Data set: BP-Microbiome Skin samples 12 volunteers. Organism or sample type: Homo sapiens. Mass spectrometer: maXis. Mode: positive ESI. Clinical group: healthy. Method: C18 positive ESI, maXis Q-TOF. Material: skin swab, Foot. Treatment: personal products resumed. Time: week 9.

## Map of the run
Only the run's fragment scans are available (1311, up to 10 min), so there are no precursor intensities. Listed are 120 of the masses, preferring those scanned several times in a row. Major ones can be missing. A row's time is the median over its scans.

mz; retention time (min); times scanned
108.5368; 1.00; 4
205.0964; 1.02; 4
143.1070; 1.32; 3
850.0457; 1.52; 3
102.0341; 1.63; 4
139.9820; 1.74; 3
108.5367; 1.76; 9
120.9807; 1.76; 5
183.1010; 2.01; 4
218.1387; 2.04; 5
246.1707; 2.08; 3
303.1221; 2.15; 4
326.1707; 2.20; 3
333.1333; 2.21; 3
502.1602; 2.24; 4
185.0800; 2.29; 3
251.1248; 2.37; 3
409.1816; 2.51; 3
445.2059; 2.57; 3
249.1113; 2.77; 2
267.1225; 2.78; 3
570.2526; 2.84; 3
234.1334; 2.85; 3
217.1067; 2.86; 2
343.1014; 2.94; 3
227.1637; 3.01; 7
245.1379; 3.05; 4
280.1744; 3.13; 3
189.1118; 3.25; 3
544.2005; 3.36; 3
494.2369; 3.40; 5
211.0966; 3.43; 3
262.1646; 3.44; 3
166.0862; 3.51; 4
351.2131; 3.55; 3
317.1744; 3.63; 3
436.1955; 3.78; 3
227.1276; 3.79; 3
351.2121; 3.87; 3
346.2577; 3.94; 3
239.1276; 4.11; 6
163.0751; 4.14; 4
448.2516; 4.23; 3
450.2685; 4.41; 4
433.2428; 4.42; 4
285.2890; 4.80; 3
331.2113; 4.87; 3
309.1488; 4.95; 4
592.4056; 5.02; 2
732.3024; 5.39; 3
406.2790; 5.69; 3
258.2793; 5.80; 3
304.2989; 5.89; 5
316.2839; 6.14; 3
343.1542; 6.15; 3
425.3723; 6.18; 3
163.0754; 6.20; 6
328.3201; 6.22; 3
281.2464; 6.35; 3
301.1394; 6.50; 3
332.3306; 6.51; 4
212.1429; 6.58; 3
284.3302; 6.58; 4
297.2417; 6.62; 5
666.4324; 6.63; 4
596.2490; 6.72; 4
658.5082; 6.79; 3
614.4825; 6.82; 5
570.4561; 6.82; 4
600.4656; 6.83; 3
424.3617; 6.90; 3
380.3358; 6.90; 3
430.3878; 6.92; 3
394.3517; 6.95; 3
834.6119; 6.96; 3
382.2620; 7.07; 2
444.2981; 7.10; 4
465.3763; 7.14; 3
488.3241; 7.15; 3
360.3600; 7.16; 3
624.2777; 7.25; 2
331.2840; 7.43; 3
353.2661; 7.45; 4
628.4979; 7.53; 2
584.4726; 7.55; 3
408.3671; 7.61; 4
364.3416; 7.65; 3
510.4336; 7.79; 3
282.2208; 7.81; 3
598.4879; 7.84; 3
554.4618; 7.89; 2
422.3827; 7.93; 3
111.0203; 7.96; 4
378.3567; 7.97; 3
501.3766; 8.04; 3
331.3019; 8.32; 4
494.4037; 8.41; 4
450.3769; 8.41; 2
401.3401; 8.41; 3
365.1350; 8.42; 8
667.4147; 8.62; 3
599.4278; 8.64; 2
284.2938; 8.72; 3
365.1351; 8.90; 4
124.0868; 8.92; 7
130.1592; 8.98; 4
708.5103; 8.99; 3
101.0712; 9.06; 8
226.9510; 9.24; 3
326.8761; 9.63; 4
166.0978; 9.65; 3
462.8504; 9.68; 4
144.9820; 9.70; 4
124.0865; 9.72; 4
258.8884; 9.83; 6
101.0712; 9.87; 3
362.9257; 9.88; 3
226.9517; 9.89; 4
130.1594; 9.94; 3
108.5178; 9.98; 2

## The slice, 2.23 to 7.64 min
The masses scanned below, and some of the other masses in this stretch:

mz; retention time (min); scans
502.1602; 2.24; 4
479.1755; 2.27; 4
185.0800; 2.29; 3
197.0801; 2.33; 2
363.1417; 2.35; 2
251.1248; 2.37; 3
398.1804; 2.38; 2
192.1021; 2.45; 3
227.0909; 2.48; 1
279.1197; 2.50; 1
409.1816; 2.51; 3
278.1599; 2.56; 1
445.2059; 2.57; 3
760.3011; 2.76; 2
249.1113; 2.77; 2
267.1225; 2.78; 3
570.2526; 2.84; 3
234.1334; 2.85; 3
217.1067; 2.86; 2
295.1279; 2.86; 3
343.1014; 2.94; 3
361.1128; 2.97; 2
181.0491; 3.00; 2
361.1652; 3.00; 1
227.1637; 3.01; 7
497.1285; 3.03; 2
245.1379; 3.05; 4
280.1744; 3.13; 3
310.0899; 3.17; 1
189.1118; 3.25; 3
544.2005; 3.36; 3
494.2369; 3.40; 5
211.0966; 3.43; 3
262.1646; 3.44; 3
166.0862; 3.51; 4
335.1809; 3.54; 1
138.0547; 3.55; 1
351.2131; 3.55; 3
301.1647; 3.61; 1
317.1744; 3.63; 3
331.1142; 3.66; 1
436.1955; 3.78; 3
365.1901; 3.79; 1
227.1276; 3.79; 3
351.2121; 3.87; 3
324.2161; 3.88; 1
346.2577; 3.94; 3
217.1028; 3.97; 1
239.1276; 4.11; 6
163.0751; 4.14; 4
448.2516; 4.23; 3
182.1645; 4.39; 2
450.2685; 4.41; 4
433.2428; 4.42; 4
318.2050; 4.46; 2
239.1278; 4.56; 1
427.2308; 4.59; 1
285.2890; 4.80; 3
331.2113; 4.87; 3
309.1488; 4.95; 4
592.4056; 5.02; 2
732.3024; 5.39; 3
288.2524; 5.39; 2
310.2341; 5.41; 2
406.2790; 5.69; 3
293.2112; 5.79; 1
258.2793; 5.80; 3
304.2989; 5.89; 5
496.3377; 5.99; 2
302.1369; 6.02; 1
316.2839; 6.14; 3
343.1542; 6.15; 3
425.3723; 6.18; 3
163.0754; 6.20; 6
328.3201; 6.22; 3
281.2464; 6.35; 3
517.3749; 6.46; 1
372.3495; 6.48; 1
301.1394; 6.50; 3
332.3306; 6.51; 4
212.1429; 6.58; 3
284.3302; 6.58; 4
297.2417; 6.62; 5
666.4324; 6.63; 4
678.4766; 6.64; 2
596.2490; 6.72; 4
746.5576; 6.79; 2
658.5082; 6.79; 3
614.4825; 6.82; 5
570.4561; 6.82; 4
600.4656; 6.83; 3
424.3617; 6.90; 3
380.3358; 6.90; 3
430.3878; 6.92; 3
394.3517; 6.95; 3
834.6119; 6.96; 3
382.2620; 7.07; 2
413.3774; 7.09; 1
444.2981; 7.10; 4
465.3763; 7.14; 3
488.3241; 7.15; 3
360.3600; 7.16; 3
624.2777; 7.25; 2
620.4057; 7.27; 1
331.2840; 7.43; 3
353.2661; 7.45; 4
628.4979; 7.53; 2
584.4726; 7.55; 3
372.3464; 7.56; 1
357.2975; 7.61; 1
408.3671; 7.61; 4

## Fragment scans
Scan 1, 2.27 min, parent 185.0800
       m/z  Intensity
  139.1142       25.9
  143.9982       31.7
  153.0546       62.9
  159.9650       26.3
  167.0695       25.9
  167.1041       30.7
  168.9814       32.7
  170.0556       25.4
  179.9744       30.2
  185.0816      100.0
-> Composition C9H13O4+; not identified further. This scan alone may not settle the call. Much of the strong signal is not assigned to this ion.

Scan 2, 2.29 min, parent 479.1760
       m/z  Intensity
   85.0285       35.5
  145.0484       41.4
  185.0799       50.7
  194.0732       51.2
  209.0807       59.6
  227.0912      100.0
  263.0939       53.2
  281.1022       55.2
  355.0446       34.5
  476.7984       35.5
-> Tentative composition C20H31O13+.

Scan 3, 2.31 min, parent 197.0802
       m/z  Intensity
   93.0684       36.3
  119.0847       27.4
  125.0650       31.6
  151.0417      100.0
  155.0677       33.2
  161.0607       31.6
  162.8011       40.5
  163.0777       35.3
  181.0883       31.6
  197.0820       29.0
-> C10H13O4+; most likely C10H12O4 as [M+H]+. No structure assigned. Much of the strong signal is not assigned to this ion.

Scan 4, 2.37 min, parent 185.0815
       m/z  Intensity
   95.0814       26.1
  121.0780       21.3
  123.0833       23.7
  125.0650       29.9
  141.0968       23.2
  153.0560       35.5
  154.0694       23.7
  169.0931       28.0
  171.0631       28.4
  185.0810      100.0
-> Composition C9H13O4+; not identified further. This scan alone may not settle the call. Much of the strong signal is not assigned to this ion.

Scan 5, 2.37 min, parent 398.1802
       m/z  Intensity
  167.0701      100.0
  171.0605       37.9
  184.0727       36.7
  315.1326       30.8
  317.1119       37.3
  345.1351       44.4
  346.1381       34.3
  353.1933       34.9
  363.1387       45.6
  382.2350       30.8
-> No formula scored well. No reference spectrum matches.

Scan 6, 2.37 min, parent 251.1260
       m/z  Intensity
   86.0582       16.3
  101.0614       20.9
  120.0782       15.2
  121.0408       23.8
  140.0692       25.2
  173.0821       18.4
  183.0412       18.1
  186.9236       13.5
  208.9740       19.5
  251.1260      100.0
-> Tentative composition C12H20NaO4+. This scan alone may not settle the call.

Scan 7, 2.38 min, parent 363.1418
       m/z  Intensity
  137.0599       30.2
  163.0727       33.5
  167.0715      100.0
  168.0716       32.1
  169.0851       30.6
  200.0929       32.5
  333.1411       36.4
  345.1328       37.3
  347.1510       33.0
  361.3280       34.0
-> Neutral losses: H2O to 345.1328. No formula scored well. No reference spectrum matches.

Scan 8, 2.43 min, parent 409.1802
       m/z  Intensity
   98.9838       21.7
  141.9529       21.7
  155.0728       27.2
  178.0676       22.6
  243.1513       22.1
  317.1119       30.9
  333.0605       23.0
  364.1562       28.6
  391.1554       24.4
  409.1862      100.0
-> Neutral losses: CH3NO to 364.1562. No formula scored well. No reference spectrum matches.

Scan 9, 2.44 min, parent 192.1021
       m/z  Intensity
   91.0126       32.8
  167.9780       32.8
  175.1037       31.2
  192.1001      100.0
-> Tentative composition C11H14NO2+.

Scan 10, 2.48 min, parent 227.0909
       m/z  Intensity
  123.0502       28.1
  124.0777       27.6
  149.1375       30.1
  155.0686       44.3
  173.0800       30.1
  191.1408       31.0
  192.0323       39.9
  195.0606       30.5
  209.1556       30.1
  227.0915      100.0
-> Composition C11H15O5+; not identified further. This scan alone may not settle the call. Much of the strong signal is not assigned to this ion.

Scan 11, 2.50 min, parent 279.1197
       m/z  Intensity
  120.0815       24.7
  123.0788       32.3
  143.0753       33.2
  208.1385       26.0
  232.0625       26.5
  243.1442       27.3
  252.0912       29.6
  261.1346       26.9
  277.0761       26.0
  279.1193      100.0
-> Neutral losses: HCl to 243.1442. No formula scored well. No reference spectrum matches.

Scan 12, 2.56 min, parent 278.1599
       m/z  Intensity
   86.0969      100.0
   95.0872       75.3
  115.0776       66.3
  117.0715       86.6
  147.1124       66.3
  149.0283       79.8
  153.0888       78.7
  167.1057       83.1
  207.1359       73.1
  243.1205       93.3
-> Fragments with one fitting formula: 86.0969 C5H12N+. Often a marker: 86.0969 (leucine or isoleucine immonium); isomers are possible. No formula scored well. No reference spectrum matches.

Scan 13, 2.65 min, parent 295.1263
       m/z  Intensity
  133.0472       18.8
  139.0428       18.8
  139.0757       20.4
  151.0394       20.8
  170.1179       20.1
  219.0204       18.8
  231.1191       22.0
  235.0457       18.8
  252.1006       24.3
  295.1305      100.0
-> Tentative composition C14H19N2O5+. This ion alone may not settle the call.

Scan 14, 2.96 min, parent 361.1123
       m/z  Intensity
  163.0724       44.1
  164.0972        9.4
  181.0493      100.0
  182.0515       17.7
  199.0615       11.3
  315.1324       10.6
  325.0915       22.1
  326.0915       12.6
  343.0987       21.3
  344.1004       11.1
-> Tentative composition C15H21O10+. This ion alone may not settle the call.
Annotated peaks:
  325.0915 = C15H17O8+ (2 H2O lost)
  199.0615 = C9H11O5+
  181.0493 = C9H9O4+

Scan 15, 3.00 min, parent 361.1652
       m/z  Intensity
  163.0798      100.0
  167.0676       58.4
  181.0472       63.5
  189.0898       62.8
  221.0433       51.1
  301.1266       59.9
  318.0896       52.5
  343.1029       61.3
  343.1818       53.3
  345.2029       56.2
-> Composition C20H25O6+; not identified further. This scan alone may not settle the call. Much of the strong signal is not assigned to this ion.

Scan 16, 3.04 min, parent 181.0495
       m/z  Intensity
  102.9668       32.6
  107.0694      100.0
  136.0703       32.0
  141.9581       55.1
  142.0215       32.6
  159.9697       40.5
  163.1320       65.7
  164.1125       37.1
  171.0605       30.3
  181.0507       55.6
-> Tentative composition C9H9O4+. This scan alone may not settle the call. Much of the strong signal is not assigned to this ion.

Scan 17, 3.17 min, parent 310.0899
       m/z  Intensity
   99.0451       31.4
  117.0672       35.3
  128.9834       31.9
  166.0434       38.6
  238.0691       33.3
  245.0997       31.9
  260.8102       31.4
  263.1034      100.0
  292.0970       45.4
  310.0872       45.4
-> Fragments with one fitting formula: 99.0451 C5H7O2+. No formula scored well. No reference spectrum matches.

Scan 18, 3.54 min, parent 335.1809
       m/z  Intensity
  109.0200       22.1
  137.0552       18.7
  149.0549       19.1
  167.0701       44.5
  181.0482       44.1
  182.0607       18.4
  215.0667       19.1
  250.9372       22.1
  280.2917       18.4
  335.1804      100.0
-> Tentative composition C17H28NaO5+. This ion alone may not settle the call.

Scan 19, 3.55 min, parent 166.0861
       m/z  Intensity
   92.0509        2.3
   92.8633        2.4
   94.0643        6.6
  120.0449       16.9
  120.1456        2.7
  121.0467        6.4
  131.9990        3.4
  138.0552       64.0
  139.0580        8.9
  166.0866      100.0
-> C9H12NO2+; most likely C9H11NO2 as [M+H]+. No structure assigned. This scan alone may not settle the call.
Possible structures for C9H11NO2 [M+H]+ (probability):
  benzocaine, CCOC(=O)c1ccc(N)cc1, p=36%
  Ethyl 3-aminobenzoate, CCOC(=O)c1cccc(N)c1, p=14%
  5-(1-ethoxyethenyl)-1H-pyridin-2-one, C=C(OCC)c1ccc(=O)[nH]c1, p=4%
  not listed, p=46%
Annotated peaks:
  166.0866 = C9H12NO2+ (precursor)
  138.0552 = C7H8NO2+ (C2H4 lost)
  120.0449 = C7H6NO+ (C2H6O lost)
  94.0643 = C6H8N+ (C3H4O2 lost)

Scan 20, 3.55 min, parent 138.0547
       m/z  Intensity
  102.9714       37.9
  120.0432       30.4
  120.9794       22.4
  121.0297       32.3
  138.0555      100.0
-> Composition C7H8NO2+; not identified further.
Annotated peaks:
  138.0555 = C7H8NO2+ (precursor)
  121.0297 = C7H5O2+ (NH3 lost)
  120.0432 = C7H6NO+ (H2O lost)

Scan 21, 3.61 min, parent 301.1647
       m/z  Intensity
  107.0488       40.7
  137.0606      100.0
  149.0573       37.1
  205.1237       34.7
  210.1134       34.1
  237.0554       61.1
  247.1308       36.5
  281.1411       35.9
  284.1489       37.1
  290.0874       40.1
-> Neutral losses: 3 H2O to 247.1308. No formula scored well. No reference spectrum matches.

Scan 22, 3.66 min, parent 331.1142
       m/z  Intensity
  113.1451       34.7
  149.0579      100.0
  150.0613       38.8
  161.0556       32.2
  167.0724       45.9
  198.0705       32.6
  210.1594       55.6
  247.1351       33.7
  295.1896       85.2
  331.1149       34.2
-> No formula scored well. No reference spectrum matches.

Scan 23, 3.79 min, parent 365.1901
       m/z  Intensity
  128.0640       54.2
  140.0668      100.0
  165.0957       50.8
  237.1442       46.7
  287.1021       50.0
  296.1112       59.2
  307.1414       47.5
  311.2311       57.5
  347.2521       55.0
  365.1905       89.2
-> No formula scored well. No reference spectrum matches.

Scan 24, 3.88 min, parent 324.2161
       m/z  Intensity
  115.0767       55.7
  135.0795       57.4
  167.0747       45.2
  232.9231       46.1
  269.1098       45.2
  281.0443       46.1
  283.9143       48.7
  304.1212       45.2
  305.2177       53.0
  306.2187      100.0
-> Fragments with one fitting formula: 115.0767 C6H11O2+. No formula scored well. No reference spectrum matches.

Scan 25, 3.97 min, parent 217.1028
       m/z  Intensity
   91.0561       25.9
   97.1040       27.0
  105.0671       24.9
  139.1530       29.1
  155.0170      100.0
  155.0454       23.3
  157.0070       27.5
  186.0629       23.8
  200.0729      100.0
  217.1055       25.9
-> Composition C9H17N2O2S+; not identified further. This scan alone may not settle the call. Much of the strong signal is not assigned to this ion.

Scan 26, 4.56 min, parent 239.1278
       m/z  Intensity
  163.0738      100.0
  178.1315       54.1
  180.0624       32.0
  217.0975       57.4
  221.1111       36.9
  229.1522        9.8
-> Tentative composition C13H19O4+. This scan alone may not settle the call.

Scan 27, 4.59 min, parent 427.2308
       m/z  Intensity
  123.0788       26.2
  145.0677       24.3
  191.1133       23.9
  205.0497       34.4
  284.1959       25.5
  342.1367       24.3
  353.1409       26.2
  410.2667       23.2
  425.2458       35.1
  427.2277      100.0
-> Tentative composition C20H36NaO8+. This ion alone may not settle the call. Much of the strong signal is not assigned to this ion.

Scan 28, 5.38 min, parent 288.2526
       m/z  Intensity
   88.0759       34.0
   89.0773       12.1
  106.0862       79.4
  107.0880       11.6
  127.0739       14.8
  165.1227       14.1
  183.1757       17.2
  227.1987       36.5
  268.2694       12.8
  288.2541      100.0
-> [M+H]+ of C16H33NO3; a weak lead is Lauryl diethanolamide, CCCCCCCCCCCC(=O)N(CCO)CCO or something close to it. Class: Fatty Acyls.
Annotated peaks:
  288.2541 = C16H34NO3+ (precursor)
  227.1987 = C14H27O2+ (C2H7NO lost)
  183.1757 = C12H23O+
  127.0739 = C7H11O2+
  106.0862 = C4H12NO2+
  88.0759 = C4H10NO+

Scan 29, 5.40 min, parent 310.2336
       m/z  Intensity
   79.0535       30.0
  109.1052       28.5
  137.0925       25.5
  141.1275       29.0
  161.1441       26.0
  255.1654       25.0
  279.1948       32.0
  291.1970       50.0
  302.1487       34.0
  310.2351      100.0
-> Comes out with scan 28, and together they fit one molecule, C16H33NO3, as [M+H]+ there and [M+Na]+ here. That would make the ion C16H33NNaO3+.

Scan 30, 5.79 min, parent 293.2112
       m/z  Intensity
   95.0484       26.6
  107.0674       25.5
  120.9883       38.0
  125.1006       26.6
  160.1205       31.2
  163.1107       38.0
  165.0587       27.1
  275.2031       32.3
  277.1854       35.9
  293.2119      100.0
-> Tentative composition C18H29O3+. Much of the strong signal is not assigned to this ion.

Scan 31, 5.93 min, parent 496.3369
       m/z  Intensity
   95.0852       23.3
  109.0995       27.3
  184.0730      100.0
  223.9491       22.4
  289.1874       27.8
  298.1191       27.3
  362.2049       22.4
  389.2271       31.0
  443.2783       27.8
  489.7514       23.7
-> Composition C24H51NO7P+; not identified further. This scan alone may not settle the call.

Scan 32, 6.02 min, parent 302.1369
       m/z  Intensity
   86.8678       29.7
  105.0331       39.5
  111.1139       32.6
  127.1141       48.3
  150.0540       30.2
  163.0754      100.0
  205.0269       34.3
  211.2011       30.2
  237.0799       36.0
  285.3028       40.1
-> Tentative composition C17H20NO4+. This scan alone may not settle the call. Much of the strong signal is not assigned to this ion.

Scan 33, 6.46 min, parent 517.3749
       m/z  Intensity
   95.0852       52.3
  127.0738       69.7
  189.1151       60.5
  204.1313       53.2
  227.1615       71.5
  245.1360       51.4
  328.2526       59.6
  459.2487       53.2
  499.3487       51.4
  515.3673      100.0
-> Tentative composition C26H54NaO8+. This ion alone may not settle the call. Much of the strong signal is not assigned to this ion.

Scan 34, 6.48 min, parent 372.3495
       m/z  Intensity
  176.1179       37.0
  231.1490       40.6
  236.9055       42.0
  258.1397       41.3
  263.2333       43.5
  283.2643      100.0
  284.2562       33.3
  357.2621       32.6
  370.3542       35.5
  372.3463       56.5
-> Tentative composition C22H46NO3+. This scan alone may not settle the call. Much of the strong signal is not assigned to this ion.

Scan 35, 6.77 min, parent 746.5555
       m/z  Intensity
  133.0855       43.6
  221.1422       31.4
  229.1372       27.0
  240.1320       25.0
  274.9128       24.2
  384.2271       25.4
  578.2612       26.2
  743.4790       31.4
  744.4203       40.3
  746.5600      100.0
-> Tentative composition C37H80NO13+. This scan alone may not settle the call. Much of the strong signal is not assigned to this ion.

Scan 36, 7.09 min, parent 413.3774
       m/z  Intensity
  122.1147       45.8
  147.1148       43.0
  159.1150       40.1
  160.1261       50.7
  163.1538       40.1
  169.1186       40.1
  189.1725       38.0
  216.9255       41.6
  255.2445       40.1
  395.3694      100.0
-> Composition C29H49O+; not identified further. Much of the strong signal is not assigned to this ion.

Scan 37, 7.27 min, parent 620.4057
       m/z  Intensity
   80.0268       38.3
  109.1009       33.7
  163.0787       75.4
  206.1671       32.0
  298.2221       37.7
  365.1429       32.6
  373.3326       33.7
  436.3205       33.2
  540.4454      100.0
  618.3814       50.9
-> Tentative composition C28H62NO11S+. This ion alone may not settle the call.

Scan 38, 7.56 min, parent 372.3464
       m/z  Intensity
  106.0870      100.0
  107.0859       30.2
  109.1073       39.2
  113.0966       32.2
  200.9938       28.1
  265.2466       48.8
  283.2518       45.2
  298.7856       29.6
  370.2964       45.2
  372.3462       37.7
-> Tentative composition C22H46NO3+. Much of the strong signal is not assigned to this ion.

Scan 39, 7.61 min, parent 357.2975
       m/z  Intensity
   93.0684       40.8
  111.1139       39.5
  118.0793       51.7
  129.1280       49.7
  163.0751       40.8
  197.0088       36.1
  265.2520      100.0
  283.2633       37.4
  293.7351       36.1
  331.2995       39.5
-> Composition C21H41O4+; not identified further. This scan alone may not settle the call. Much of the strong signal is not assigned to this ion.

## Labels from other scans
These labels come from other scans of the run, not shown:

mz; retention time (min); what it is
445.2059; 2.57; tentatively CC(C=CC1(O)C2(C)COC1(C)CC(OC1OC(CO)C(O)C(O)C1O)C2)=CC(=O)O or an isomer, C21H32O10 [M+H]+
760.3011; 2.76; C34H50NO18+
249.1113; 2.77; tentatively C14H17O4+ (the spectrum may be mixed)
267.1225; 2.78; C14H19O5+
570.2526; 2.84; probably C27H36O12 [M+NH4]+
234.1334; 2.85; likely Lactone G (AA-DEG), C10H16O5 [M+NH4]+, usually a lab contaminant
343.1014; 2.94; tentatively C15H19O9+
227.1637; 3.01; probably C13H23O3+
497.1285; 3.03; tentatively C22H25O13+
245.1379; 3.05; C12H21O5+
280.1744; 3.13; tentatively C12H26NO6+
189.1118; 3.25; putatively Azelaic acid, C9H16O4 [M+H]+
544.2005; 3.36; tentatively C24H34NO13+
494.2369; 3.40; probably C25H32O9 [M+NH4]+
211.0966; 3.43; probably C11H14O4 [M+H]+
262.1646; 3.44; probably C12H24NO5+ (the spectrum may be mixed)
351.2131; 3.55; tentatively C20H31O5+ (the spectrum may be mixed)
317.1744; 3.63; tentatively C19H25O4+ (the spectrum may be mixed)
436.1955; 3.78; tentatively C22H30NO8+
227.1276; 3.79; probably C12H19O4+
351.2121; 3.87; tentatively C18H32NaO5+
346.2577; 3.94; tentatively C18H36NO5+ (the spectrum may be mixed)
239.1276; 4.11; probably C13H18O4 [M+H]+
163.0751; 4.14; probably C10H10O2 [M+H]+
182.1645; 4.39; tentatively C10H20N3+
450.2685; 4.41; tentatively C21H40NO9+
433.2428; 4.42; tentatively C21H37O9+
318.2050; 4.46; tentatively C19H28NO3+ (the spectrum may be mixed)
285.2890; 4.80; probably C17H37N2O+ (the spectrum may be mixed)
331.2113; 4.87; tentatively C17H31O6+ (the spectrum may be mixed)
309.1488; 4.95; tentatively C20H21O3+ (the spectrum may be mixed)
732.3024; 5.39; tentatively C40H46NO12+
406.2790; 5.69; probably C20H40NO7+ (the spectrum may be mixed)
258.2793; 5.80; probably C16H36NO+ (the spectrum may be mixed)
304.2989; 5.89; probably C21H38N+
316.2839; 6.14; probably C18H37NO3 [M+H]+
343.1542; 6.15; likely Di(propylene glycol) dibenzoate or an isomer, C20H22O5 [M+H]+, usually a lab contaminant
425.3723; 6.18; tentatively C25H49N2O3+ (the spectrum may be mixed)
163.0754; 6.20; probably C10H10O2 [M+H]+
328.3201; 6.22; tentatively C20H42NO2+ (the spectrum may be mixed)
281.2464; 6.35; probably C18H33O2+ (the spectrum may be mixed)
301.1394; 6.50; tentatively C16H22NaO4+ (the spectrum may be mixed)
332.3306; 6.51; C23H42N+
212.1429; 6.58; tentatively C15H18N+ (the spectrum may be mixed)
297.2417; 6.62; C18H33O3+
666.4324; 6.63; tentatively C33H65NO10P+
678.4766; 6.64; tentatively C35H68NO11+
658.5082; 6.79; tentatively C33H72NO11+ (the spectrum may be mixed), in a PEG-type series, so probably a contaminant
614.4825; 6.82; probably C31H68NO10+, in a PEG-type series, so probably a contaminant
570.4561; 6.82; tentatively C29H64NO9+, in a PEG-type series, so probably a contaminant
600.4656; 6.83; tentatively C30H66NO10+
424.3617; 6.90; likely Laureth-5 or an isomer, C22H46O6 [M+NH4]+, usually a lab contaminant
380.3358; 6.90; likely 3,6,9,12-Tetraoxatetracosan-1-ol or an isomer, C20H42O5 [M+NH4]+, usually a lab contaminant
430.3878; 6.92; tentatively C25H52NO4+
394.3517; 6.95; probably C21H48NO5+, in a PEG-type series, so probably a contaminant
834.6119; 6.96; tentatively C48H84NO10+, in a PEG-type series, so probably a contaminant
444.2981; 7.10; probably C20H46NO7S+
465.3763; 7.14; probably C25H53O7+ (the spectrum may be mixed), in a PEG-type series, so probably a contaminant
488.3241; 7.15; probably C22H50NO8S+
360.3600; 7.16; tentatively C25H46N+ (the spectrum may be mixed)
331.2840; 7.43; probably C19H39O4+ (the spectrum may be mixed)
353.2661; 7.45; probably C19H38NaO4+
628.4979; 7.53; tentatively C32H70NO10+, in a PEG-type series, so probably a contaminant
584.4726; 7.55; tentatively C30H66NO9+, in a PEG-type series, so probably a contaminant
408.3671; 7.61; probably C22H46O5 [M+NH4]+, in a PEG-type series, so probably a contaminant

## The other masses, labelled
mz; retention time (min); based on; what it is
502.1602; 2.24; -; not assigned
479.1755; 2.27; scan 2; tentatively C20H31O13+
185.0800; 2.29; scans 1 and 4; probably C9H13O4+ (the spectrum may be mixed)
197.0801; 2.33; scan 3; probably C10H12O4 [M+H]+ (the spectrum may be mixed)
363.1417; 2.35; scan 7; not assigned
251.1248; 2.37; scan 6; tentatively C12H20NaO4+
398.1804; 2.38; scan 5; not assigned
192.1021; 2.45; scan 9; tentatively C11H14NO2+
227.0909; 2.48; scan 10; probably C11H15O5+ (the spectrum may be mixed)
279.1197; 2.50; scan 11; not assigned
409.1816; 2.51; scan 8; not assigned
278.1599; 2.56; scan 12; not assigned
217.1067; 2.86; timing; probably [M+H]+ of the molecule that gives 234.1334 (likely Lactone G (AA-DEG)), usually a lab contaminant
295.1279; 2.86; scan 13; tentatively C14H19N2O5+
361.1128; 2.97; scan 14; tentatively C15H21O10+
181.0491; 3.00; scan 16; tentatively C9H9O4+ (the spectrum may be mixed)
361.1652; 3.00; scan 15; probably C20H25O6+ (the spectrum may be mixed)
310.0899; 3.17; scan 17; not assigned
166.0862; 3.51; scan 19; probably C9H11NO2 [M+H]+
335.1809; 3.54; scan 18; tentatively C17H28NaO5+
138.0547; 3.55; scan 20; C7H8NO2+
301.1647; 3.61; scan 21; not assigned
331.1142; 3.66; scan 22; not assigned
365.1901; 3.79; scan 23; not assigned
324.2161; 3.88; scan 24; not assigned
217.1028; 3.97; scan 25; probably C9H17N2O2S+ (the spectrum may be mixed)
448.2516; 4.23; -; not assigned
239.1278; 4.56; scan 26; tentatively C13H19O4+
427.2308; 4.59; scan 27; tentatively C20H36NaO8+ (the spectrum may be mixed)
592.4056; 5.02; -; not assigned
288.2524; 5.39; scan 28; tentatively Lauryl diethanolamide or an isomer, C16H33NO3 [M+H]+, usually a lab contaminant
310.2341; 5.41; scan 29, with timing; probably [M+Na]+ of the molecule that gives 288.2524 (tentatively Lauryl diethanolamide or an isomer), usually a lab contaminant
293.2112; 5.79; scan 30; tentatively C18H29O3+ (the spectrum may be mixed)
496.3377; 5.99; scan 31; probably C24H51NO7P+
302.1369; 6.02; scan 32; tentatively C17H20NO4+ (the spectrum may be mixed)
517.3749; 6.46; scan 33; tentatively C26H54NaO8+ (the spectrum may be mixed)
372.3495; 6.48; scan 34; tentatively C22H46NO3+ (the spectrum may be mixed)
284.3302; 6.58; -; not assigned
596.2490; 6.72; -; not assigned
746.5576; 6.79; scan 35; tentatively C37H80NO13+ (the spectrum may be mixed), in a PEG-type series, so probably a contaminant
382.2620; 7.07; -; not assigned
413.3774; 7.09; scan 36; probably C29H49O+ (the spectrum may be mixed)
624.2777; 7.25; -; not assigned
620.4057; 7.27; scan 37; tentatively C28H62NO11S+
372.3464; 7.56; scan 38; tentatively C22H46NO3+ (the spectrum may be mixed)
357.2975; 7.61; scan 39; probably C21H41O4+ (the spectrum may be mixed)

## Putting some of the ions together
- At 2.85 min, 2 masses probably come from one molecule, likely Lactone G (AA-DEG) (C10H16O5), usually a lab contaminant: 234.1334 [M+NH4]+ and 217.1067 [M+H]+.
- At 5.39 min, 2 masses probably come from one molecule, tentatively Lauryl diethanolamide or an isomer (C16H33NO3), usually a lab contaminant: 288.2524 [M+H]+ and 310.2341 [M+Na]+.